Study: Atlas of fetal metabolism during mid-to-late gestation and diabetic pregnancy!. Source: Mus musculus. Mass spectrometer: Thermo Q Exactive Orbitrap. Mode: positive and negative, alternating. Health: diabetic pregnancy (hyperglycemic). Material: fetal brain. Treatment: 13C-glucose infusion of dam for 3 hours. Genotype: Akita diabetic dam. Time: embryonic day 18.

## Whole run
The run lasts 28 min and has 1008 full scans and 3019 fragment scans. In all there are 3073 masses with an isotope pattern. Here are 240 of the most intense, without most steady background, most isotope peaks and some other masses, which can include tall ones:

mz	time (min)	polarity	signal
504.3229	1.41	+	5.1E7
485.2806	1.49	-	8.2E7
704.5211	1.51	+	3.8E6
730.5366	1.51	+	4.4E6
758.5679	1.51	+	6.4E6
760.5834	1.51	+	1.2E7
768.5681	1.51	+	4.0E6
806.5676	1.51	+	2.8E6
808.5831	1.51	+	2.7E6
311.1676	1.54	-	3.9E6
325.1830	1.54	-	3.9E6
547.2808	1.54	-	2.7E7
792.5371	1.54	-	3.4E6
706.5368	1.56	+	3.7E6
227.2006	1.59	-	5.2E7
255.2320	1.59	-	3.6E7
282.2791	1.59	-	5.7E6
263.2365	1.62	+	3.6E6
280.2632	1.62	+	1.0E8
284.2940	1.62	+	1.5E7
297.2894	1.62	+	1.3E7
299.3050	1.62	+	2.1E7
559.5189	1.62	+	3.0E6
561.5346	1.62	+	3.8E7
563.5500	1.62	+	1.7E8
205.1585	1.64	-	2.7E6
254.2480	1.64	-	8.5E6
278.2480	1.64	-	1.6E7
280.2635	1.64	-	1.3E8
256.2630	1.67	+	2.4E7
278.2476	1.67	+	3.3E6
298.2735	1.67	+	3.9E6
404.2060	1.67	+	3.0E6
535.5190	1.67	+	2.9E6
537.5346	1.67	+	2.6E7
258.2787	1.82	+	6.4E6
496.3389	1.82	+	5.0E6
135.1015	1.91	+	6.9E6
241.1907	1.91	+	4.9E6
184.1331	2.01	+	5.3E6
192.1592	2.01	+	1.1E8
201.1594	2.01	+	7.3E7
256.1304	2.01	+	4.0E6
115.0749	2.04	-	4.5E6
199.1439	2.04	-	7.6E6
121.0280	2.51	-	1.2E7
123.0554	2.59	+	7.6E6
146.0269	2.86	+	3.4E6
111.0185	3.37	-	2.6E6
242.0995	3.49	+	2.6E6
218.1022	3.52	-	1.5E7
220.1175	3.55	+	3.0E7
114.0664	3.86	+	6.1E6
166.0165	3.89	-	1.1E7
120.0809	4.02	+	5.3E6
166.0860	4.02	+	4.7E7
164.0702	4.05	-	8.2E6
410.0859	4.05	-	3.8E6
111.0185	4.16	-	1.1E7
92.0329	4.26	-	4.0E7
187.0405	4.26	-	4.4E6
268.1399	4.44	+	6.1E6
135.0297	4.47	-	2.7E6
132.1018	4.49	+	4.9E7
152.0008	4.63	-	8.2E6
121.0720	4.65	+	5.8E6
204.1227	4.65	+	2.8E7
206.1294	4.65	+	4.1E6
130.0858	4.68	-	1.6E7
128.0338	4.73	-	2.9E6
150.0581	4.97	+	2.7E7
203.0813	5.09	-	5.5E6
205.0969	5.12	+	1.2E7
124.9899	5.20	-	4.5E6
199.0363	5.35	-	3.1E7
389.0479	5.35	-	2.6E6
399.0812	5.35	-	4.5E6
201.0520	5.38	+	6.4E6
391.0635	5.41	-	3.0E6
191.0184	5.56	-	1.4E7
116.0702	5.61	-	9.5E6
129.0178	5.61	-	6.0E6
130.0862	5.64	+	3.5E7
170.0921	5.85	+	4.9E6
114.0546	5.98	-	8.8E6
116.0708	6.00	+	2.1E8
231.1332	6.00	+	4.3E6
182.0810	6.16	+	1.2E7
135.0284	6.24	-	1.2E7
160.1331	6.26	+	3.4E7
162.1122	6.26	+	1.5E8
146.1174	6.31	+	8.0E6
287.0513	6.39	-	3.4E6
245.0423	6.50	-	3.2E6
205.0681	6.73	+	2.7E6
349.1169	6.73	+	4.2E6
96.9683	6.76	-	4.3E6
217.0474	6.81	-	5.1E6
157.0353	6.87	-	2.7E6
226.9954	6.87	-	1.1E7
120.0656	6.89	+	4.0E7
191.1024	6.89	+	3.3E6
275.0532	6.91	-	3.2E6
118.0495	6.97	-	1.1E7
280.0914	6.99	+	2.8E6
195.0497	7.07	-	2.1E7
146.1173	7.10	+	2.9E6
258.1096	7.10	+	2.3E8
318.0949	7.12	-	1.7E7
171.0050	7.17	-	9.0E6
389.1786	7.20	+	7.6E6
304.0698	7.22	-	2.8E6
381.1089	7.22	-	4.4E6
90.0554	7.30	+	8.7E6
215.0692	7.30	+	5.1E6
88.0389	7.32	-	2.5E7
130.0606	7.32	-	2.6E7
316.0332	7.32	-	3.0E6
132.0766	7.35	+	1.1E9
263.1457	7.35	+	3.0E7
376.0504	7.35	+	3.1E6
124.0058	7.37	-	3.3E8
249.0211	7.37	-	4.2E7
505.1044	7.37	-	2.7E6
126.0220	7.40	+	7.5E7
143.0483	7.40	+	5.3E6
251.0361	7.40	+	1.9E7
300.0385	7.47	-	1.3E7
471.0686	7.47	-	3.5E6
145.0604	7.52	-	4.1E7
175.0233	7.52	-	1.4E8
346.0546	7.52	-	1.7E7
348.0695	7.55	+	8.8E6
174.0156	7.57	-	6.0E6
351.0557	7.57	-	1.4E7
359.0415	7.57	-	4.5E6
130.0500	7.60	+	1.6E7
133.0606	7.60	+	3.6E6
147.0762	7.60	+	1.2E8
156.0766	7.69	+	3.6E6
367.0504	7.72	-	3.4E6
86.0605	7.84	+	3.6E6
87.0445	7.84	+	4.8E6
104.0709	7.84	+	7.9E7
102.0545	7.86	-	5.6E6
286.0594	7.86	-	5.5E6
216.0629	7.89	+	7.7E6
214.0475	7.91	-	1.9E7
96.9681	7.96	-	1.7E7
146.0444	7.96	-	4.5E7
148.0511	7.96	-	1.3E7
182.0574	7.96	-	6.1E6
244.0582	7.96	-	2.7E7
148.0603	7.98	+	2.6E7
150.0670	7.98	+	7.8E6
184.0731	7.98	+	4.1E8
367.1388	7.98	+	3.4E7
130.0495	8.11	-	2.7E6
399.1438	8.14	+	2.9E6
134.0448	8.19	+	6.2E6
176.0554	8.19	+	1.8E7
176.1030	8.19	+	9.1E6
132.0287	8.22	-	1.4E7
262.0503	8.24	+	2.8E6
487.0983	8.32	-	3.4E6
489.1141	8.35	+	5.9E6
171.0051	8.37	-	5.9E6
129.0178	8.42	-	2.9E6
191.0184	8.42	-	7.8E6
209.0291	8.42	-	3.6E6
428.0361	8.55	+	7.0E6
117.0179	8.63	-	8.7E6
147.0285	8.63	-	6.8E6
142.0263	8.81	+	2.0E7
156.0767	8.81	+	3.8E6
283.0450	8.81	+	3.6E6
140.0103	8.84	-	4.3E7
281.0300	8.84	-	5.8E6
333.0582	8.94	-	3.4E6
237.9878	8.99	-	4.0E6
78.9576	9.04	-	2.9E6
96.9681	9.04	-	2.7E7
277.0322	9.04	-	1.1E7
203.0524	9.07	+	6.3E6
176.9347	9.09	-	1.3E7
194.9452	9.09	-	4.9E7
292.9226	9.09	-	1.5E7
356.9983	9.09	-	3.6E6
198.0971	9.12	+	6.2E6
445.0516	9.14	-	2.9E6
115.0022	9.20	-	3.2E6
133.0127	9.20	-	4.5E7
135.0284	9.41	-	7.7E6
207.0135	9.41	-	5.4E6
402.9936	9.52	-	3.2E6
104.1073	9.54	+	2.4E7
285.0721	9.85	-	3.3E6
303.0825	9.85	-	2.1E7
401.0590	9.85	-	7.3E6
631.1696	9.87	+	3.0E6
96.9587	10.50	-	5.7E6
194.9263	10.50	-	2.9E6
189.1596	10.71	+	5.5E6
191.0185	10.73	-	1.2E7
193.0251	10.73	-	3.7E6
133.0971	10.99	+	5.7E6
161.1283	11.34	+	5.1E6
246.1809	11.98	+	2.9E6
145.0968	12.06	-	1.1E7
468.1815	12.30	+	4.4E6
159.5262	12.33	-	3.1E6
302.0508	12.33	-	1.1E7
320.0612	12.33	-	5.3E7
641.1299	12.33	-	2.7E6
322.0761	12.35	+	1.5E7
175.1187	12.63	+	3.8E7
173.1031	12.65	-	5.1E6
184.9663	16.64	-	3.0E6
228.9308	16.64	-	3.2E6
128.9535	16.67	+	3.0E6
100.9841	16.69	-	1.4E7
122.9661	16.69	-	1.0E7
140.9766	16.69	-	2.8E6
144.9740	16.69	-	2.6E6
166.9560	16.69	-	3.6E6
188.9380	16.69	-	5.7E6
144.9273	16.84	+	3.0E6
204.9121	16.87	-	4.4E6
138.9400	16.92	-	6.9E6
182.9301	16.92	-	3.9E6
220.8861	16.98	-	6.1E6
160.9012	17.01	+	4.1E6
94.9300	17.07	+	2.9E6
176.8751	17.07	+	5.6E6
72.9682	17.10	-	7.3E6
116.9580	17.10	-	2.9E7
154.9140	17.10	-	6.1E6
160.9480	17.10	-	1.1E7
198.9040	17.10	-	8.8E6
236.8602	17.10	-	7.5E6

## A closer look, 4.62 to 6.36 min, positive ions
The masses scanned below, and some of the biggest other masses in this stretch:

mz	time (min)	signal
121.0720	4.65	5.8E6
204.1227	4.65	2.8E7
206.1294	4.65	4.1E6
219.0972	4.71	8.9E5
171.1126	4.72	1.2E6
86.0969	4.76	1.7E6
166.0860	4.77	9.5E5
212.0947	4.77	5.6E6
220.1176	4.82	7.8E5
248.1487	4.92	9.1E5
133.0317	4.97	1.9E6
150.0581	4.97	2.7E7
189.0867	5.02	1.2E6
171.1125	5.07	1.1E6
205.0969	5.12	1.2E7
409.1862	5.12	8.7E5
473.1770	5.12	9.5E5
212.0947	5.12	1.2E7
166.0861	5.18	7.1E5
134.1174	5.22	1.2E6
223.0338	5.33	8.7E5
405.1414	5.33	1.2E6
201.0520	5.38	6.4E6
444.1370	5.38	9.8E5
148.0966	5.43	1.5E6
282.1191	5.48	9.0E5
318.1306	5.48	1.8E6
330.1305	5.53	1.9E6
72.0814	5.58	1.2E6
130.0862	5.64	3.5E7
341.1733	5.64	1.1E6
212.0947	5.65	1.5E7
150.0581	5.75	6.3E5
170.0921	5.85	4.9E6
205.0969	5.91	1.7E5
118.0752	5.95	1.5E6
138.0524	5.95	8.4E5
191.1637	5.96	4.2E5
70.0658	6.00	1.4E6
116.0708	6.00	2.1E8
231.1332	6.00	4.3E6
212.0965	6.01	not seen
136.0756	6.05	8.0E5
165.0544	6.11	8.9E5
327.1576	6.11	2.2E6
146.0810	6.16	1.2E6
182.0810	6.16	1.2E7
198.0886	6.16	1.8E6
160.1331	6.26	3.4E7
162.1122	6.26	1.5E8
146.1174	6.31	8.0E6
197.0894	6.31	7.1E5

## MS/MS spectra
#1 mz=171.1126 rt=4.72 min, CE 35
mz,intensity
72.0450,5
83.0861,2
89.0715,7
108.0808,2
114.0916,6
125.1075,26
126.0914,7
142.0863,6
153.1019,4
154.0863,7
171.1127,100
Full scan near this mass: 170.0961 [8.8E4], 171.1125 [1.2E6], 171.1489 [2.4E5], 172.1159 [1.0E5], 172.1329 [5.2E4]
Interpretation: Composition C8H15N2O2+; not identified further. Estimated probability 0.99.
Chance of each structure for C8H14N2O2 [M+H]+: 1,5-diazecane-2,6-dione, O=C1CCCCNC(=O)CCN1: 0.10; something else: 0.90

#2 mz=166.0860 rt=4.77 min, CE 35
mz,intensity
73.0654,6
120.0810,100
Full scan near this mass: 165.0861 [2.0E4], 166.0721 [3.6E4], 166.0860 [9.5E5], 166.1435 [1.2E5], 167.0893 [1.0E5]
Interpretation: [M+H]+ of C9H11NO2: Phenylalanine, NC(Cc1ccccc1)C(=O)O. Estimated probability 0.93. Class: Carboxylic acids and derivatives.
Chance of each structure for C9H11NO2 [M+H]+: Phenylalanine, NC(Cc1ccccc1)C(=O)O: 0.93; something else: 0.07

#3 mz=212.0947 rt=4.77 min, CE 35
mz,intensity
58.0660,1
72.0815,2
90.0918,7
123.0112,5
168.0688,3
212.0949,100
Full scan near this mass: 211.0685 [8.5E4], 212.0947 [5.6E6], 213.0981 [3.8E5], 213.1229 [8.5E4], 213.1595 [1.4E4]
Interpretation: Composition C7H18NO4S+; not identified further. Estimated probability 1.00. Class: Organic sulfonic acids and derivatives.

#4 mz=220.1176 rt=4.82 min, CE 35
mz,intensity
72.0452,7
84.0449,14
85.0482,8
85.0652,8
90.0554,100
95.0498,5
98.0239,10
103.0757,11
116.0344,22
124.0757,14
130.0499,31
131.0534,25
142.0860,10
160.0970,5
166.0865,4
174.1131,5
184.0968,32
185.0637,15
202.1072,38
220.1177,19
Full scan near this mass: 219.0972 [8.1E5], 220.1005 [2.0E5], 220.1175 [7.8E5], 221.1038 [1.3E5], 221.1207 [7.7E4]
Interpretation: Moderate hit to pantothenic acid, CC(C)(CO)C(O)C(=O)NCCC(=O)O; C9H17NO5 as [M+H]+. The formula is firmer than the structure. Class: Organic oxygen compounds / Organooxygen compounds.

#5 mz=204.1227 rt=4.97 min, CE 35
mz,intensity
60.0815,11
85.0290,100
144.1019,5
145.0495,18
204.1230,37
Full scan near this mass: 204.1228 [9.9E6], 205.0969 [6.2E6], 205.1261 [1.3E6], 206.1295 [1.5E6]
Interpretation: Composition C9H18NO4+; not identified further. Estimated probability 1.00. Class: Carboxylic acids and derivatives.

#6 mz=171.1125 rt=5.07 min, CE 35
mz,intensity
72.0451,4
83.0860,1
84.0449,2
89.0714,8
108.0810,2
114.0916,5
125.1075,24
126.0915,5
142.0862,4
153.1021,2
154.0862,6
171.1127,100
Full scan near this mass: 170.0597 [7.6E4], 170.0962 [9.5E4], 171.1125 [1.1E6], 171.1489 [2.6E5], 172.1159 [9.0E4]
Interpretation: Composition C8H15N2O2+; not identified further. Estimated probability 0.99.
Chance of each structure for C8H14N2O2 [M+H]+: 1,5-diazecane-2,6-dione, O=C1CCCCNC(=O)CCN1: 0.10; something else: 0.90

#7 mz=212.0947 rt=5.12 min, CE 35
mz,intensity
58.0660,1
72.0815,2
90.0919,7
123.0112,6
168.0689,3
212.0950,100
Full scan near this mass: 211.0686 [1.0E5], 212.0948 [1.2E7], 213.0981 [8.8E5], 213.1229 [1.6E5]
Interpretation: Composition C7H18NO4S+; not identified further. Estimated probability 1.00. Class: Organic sulfonic acids and derivatives.

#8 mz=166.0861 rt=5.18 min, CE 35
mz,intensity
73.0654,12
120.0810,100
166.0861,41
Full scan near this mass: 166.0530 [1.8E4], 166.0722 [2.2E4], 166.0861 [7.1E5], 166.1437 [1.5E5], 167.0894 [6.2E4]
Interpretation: Neutral formula C9H11NO2 ([M+H]+); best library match Phenylalanine, SMILES NC(Cc1ccccc1)C(=O)O. Class: Carboxylic acids and derivatives.

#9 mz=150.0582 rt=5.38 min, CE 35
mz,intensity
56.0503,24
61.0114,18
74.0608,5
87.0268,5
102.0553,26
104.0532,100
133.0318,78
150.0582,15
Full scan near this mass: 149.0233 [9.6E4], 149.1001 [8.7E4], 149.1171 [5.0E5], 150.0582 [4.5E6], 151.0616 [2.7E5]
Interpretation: Methionine, C5H11NO2S, [M+H]+, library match (level 2). SMILES CSCCC(N)C(=O)O. (Carboxylic acids and derivatives)

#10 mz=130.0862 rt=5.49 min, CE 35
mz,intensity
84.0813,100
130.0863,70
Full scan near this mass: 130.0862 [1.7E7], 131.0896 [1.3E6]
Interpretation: Composition C6H12NO2+; not identified further. Estimated probability 1.00.

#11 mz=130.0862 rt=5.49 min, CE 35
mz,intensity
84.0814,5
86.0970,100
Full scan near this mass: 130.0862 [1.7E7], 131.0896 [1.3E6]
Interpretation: Composition C6H12NO2+; not identified further. Estimated probability 1.00.

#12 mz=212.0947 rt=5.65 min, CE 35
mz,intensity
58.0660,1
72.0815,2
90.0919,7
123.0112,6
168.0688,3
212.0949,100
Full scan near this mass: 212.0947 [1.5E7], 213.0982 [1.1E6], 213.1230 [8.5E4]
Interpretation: Composition C7H18NO4S+; not identified further. Estimated probability 1.00. Class: Organic sulfonic acids and derivatives.

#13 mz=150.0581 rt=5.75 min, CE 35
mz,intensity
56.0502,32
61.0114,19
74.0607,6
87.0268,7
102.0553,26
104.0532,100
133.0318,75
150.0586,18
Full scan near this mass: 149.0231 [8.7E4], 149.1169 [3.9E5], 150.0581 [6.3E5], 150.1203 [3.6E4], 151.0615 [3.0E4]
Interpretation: Putatively Methionine (C5H11NO2S, [M+H]+): CSCCC(N)C(=O)O

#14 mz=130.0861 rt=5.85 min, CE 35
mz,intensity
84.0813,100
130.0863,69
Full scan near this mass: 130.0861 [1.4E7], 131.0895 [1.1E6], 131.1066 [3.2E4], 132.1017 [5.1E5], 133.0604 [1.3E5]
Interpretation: Likely formula C6H11NO2 ([M+H]+, ion C6H12NO2+). Estimated probability 0.97. Class: Carboxylic acids and derivatives.
Chance of each structure for C6H11NO2 [M+H]+: Pipecolic acid, O=C(O)C1CCCCN1: 0.09; 5-methylpyrrolidine-2-carboxylic acid, CC1CCC(C(=O)O)N1: 0.06; 4-Methyl-2-pyroolidine carboxylic acid, CC1CNC(C(=O)O)C1: 0.05; something else: 0.80

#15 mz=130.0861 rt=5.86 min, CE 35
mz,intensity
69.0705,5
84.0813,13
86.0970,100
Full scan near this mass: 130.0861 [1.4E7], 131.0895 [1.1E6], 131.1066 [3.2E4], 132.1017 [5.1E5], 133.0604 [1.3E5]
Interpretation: Composition C6H12NO2+; not identified further. Estimated probability 1.00.

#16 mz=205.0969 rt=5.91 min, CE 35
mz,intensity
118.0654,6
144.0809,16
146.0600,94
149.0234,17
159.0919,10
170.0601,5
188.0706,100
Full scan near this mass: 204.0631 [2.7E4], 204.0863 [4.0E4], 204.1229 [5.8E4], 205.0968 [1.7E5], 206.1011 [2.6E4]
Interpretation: [M+H]+, C11H12N2O2, NC(Cc1c[nH]c2ccccc12)C(=O)O, Tryptophan [level 2] Ambiguous: O=C(O)CNCc1c[nH]c2ccccc12 fits too. Belongs to Organoheterocyclic compounds / Indoles and derivatives.

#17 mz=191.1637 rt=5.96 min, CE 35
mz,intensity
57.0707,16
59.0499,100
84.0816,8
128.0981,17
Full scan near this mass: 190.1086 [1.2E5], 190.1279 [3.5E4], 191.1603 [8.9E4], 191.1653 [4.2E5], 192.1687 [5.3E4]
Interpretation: Composition C10H23O3+; not identified further. Estimated probability 0.95.

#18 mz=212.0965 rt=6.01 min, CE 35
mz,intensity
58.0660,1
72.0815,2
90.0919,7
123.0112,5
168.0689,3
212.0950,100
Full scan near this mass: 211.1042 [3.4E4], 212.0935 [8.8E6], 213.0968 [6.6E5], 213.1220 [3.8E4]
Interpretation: Composition C7H18NO4S+; not identified further. Estimated probability 1.00. Class: Organic sulfonic acids and derivatives.

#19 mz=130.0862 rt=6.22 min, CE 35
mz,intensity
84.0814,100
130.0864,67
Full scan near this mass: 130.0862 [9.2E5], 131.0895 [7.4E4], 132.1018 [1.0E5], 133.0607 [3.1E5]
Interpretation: Likely formula C6H11NO2 ([M+H]+, ion C6H12NO2+). Estimated probability 0.98. Class: Carboxylic acids and derivatives.

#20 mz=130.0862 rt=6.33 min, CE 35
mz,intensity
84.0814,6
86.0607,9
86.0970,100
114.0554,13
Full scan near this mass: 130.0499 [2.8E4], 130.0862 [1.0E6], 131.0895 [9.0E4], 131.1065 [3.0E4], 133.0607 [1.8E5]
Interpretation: Composition C6H12NO2+; not identified further. Estimated probability 1.00.

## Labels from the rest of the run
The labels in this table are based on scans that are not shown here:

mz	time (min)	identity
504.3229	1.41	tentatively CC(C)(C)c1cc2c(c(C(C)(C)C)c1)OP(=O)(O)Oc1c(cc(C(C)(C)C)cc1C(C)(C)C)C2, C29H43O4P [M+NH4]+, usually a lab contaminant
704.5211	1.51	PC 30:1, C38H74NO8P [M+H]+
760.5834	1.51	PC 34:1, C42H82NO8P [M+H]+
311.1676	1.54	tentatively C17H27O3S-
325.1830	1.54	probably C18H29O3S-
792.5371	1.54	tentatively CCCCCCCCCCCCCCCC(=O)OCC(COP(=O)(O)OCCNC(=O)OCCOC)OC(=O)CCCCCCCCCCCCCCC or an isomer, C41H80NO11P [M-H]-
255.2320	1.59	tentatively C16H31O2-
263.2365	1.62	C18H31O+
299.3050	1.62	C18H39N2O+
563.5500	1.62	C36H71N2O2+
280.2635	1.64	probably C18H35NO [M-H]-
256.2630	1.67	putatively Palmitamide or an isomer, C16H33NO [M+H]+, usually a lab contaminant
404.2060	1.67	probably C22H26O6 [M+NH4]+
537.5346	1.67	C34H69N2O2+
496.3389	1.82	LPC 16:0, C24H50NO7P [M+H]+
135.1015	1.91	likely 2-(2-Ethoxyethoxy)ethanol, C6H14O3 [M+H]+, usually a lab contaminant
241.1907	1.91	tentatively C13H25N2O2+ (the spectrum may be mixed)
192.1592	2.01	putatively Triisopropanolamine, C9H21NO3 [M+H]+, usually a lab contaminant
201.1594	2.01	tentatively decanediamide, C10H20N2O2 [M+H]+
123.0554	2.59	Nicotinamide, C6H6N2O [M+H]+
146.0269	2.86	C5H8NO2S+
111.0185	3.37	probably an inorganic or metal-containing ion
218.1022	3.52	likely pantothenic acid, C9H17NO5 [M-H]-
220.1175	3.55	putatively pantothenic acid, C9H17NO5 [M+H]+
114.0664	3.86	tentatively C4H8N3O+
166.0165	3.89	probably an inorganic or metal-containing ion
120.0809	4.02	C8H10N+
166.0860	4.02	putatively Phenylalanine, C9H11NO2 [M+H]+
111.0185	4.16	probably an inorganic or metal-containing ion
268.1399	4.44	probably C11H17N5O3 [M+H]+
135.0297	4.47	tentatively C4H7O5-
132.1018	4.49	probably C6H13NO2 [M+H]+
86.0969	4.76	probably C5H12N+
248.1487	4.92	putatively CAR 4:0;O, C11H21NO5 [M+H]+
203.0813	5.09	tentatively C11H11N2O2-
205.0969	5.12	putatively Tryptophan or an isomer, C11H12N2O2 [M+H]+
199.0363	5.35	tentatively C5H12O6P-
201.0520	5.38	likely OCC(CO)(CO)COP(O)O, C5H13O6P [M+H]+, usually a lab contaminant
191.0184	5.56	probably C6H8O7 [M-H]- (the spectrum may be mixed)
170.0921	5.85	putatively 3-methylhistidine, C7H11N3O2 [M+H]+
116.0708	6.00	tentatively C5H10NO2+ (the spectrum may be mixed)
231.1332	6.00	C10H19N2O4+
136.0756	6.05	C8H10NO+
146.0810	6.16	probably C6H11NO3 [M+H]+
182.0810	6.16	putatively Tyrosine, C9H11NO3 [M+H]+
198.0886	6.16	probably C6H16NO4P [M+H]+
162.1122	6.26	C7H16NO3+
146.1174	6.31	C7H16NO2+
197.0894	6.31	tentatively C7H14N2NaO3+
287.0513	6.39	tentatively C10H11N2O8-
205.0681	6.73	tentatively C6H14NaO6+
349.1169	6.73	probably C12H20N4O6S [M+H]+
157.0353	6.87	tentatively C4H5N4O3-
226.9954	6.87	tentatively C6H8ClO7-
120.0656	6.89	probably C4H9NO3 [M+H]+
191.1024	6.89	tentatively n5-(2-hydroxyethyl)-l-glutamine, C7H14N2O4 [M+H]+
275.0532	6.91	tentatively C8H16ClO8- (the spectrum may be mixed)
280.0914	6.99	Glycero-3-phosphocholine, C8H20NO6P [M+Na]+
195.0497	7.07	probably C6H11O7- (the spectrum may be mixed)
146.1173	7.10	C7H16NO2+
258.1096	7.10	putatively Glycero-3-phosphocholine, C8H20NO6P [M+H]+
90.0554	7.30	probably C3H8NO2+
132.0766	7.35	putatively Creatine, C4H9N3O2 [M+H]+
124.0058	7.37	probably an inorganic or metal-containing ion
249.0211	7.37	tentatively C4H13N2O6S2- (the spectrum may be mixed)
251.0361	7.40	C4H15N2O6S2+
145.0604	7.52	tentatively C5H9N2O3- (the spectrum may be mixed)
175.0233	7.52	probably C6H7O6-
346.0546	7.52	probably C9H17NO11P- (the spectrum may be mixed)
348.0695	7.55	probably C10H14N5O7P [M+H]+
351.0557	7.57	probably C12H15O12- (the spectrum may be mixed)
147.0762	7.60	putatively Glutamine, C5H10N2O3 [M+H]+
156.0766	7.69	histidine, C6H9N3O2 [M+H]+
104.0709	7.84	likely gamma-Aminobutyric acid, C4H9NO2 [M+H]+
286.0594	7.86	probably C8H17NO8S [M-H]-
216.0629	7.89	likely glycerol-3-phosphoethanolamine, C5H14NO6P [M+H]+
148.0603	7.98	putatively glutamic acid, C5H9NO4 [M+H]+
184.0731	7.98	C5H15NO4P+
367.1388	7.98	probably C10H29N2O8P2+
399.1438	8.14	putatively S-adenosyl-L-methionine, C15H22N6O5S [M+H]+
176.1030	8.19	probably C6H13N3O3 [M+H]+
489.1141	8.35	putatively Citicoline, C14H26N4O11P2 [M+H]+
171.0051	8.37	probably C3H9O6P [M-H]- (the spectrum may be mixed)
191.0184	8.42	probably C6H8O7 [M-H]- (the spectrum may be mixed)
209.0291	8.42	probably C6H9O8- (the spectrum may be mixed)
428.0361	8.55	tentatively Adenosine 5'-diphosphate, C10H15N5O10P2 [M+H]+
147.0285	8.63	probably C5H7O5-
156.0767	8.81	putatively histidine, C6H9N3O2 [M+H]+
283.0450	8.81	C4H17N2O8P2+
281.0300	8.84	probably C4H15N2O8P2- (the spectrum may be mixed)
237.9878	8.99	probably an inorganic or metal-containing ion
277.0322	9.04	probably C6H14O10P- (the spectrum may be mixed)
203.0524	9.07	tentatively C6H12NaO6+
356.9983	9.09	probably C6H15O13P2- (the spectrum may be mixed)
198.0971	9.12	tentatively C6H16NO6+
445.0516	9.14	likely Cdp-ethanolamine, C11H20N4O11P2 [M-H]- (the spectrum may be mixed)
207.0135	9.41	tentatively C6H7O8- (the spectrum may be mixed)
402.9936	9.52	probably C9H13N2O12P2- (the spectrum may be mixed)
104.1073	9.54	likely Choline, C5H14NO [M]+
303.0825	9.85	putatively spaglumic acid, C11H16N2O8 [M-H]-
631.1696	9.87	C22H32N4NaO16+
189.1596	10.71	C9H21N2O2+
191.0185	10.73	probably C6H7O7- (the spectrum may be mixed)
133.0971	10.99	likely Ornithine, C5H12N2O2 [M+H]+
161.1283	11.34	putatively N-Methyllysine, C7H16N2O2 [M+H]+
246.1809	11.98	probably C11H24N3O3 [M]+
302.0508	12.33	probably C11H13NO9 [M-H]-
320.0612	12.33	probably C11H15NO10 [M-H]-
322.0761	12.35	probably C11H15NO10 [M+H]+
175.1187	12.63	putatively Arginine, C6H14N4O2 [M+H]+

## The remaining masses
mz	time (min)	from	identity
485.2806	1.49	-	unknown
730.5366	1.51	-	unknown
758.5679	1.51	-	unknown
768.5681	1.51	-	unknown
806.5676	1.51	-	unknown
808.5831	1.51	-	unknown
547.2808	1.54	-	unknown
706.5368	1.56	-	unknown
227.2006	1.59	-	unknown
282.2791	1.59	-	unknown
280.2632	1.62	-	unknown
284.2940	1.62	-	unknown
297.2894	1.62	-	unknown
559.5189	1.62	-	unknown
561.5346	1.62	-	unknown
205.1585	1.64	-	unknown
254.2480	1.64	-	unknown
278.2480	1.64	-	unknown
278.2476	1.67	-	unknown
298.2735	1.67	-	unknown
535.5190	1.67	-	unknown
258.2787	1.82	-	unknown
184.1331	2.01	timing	probably [M+H-NH3]+ of the molecule that gives 201.1594 (tentatively decanediamide)
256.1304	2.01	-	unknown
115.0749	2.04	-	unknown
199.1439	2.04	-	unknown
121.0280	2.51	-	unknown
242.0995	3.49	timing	probably [M+Na]+ of the molecule that gives 220.1175 (putatively pantothenic acid)
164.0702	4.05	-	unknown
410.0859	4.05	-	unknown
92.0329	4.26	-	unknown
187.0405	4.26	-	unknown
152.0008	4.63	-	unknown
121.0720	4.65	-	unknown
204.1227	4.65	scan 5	C9H18NO4+
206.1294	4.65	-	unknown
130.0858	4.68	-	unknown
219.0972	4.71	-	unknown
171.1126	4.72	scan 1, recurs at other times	C8H15N2O2+ (perhaps background, or a peak's tail)
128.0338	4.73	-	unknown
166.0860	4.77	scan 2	Phenylalanine, C9H11NO2 [M+H]+
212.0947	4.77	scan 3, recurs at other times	C7H18NO4S+ (perhaps background, or a peak's tail)
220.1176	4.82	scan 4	tentatively pantothenic acid or an isomer, C9H17NO5 [M+H]+
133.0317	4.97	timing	probably [M+H-NH3]+ of the molecule that gives 150.0581 (putatively Methionine)
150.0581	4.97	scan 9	putatively Methionine, C5H11NO2S [M+H]+
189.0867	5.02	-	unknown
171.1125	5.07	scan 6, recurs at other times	C8H15N2O2+ (perhaps background, or a peak's tail)
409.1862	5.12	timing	probably [2M+H]+ of the molecule that gives 205.0969 (putatively Tryptophan or an isomer)
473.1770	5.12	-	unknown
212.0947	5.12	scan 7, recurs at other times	C7H18NO4S+ (perhaps background, or a peak's tail)
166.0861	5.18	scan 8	putatively Phenylalanine, C9H11NO2 [M+H]+
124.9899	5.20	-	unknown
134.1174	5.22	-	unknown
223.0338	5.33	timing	probably [M+Na]+ of the molecule that gives 201.0520 (likely OCC(CO)(CO)COP(O)O), usually a lab contaminant
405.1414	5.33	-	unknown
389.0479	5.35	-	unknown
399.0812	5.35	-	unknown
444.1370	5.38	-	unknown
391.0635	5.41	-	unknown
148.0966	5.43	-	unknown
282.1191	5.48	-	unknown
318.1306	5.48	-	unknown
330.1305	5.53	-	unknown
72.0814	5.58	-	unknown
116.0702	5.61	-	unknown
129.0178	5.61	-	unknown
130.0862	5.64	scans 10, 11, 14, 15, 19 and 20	probably C6H11NO2 [M+H]+
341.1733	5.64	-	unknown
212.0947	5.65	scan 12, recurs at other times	C7H18NO4S+ (perhaps background, or a peak's tail)
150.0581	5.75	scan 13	putatively Methionine, C5H11NO2S [M+H]+
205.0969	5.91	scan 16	putatively Tryptophan or an isomer, C11H12N2O2 [M+H]+
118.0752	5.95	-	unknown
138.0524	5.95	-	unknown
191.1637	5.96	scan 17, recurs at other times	C10H23O3+ (perhaps background, or a peak's tail)
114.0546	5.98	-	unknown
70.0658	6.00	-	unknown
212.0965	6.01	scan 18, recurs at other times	C7H18NO4S+ (not in the survey scan, so doubtful) (perhaps background, or a peak's tail)
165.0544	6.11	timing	probably [M+H-NH3]+ of the molecule that gives 182.0810 (putatively Tyrosine)
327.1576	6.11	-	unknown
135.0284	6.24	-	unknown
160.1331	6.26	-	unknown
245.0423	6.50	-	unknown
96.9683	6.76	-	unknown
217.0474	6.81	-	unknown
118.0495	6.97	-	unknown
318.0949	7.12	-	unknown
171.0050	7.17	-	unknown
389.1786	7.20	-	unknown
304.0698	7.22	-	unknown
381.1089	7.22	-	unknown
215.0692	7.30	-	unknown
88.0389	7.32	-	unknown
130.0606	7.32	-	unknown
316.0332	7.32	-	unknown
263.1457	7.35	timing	probably [2M+H]+ of the molecule that gives 132.0766 (putatively Creatine)
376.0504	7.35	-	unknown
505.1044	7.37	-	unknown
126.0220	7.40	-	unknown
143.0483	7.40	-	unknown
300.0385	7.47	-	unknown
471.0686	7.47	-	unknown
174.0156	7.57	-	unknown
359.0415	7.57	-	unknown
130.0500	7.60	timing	probably [M+H-NH3]+ of the molecule that gives 147.0762 (putatively Glutamine)
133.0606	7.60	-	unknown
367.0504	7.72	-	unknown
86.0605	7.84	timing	probably [M+H-H2O]+ of the molecule that gives 104.0709 (likely gamma-Aminobutyric acid)
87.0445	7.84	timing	probably [M+H-NH3]+ of the molecule that gives 104.0709 (likely gamma-Aminobutyric acid)
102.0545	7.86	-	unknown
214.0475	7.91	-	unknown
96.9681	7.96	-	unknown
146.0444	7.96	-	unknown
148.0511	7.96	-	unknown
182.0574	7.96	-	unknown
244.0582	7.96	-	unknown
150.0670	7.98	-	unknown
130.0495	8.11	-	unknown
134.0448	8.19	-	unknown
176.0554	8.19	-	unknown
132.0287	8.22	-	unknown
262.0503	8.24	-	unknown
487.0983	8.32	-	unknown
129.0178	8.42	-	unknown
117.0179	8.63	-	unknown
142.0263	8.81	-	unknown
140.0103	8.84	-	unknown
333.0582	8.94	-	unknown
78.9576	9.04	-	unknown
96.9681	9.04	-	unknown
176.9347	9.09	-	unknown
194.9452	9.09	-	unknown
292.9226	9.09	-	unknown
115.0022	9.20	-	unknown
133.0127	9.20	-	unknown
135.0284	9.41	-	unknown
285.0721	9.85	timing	probably [M-H-H2O]- of the molecule that gives 303.0825 (putatively spaglumic acid)
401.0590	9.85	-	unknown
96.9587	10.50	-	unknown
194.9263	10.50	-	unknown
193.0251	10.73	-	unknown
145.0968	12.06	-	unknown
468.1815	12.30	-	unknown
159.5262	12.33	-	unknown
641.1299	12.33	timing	probably [2M-H]- of the molecule that gives 320.0612 (C11H15NO10)
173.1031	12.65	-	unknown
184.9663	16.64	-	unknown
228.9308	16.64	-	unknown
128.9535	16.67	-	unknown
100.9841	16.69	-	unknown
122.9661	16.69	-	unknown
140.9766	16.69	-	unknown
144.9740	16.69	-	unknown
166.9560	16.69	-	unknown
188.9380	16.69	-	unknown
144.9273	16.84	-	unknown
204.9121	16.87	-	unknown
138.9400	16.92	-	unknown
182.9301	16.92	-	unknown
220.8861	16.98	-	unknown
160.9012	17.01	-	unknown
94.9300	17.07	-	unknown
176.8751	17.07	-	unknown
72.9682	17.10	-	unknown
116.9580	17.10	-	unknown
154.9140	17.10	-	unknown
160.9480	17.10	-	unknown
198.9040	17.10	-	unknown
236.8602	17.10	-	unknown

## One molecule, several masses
- At 2.01 min, 2 masses probably come from one molecule, tentatively decanediamide (C10H20N2O2): 201.1594 [M+H]+ and 184.1331 [M+H-NH3]+.
- At 3.55 min, 2 masses probably come from one molecule, putatively pantothenic acid (C9H17NO5): 220.1175 [M+H]+ and 242.0995 [M+Na]+.
- At 4.97 min, 2 masses probably come from one molecule, putatively Methionine (C5H11NO2S): 150.0581 [M+H]+ and 133.0317 [M+H-NH3]+.
- At 5.12 min, 2 masses probably come from one molecule, putatively Tryptophan or an isomer (C11H12N2O2): 205.0969 [M+H]+ and 409.1862 [2M+H]+.
- At 5.38 min, 2 masses probably come from one molecule, likely OCC(CO)(CO)COP(O)O (C5H13O6P), usually a lab contaminant: 201.0520 [M+H]+ and 223.0338 [M+Na]+.
- At 6.16 min, 2 masses probably come from one molecule, putatively Tyrosine (C9H11NO3): 182.0810 [M+H]+ and 165.0544 [M+H-NH3]+.
- At 7.35 min, 2 masses probably come from one molecule, putatively Creatine (C4H9N3O2): 132.0766 [M+H]+ and 263.1457 [2M+H]+.
- At 7.60 min, 2 masses probably come from one molecule, putatively Glutamine (C5H10N2O3): 147.0762 [M+H]+ and 130.0500 [M+H-NH3]+.
- At 7.84 min, 3 masses probably come from one molecule, likely gamma-Aminobutyric acid (C4H9NO2): 104.0709 [M+H]+, 86.0605 [M+H-H2O]+ and 87.0445 [M+H-NH3]+.
- At 9.85 min, 2 masses probably come from one molecule, putatively spaglumic acid (C11H16N2O8): 303.0825 [M-H]- and 285.0721 [M-H-H2O]-.
- At 12.33 min, 2 masses probably come from one molecule, C11H15NO10: 320.0612 [M-H]- and 641.1299 [2M-H]-.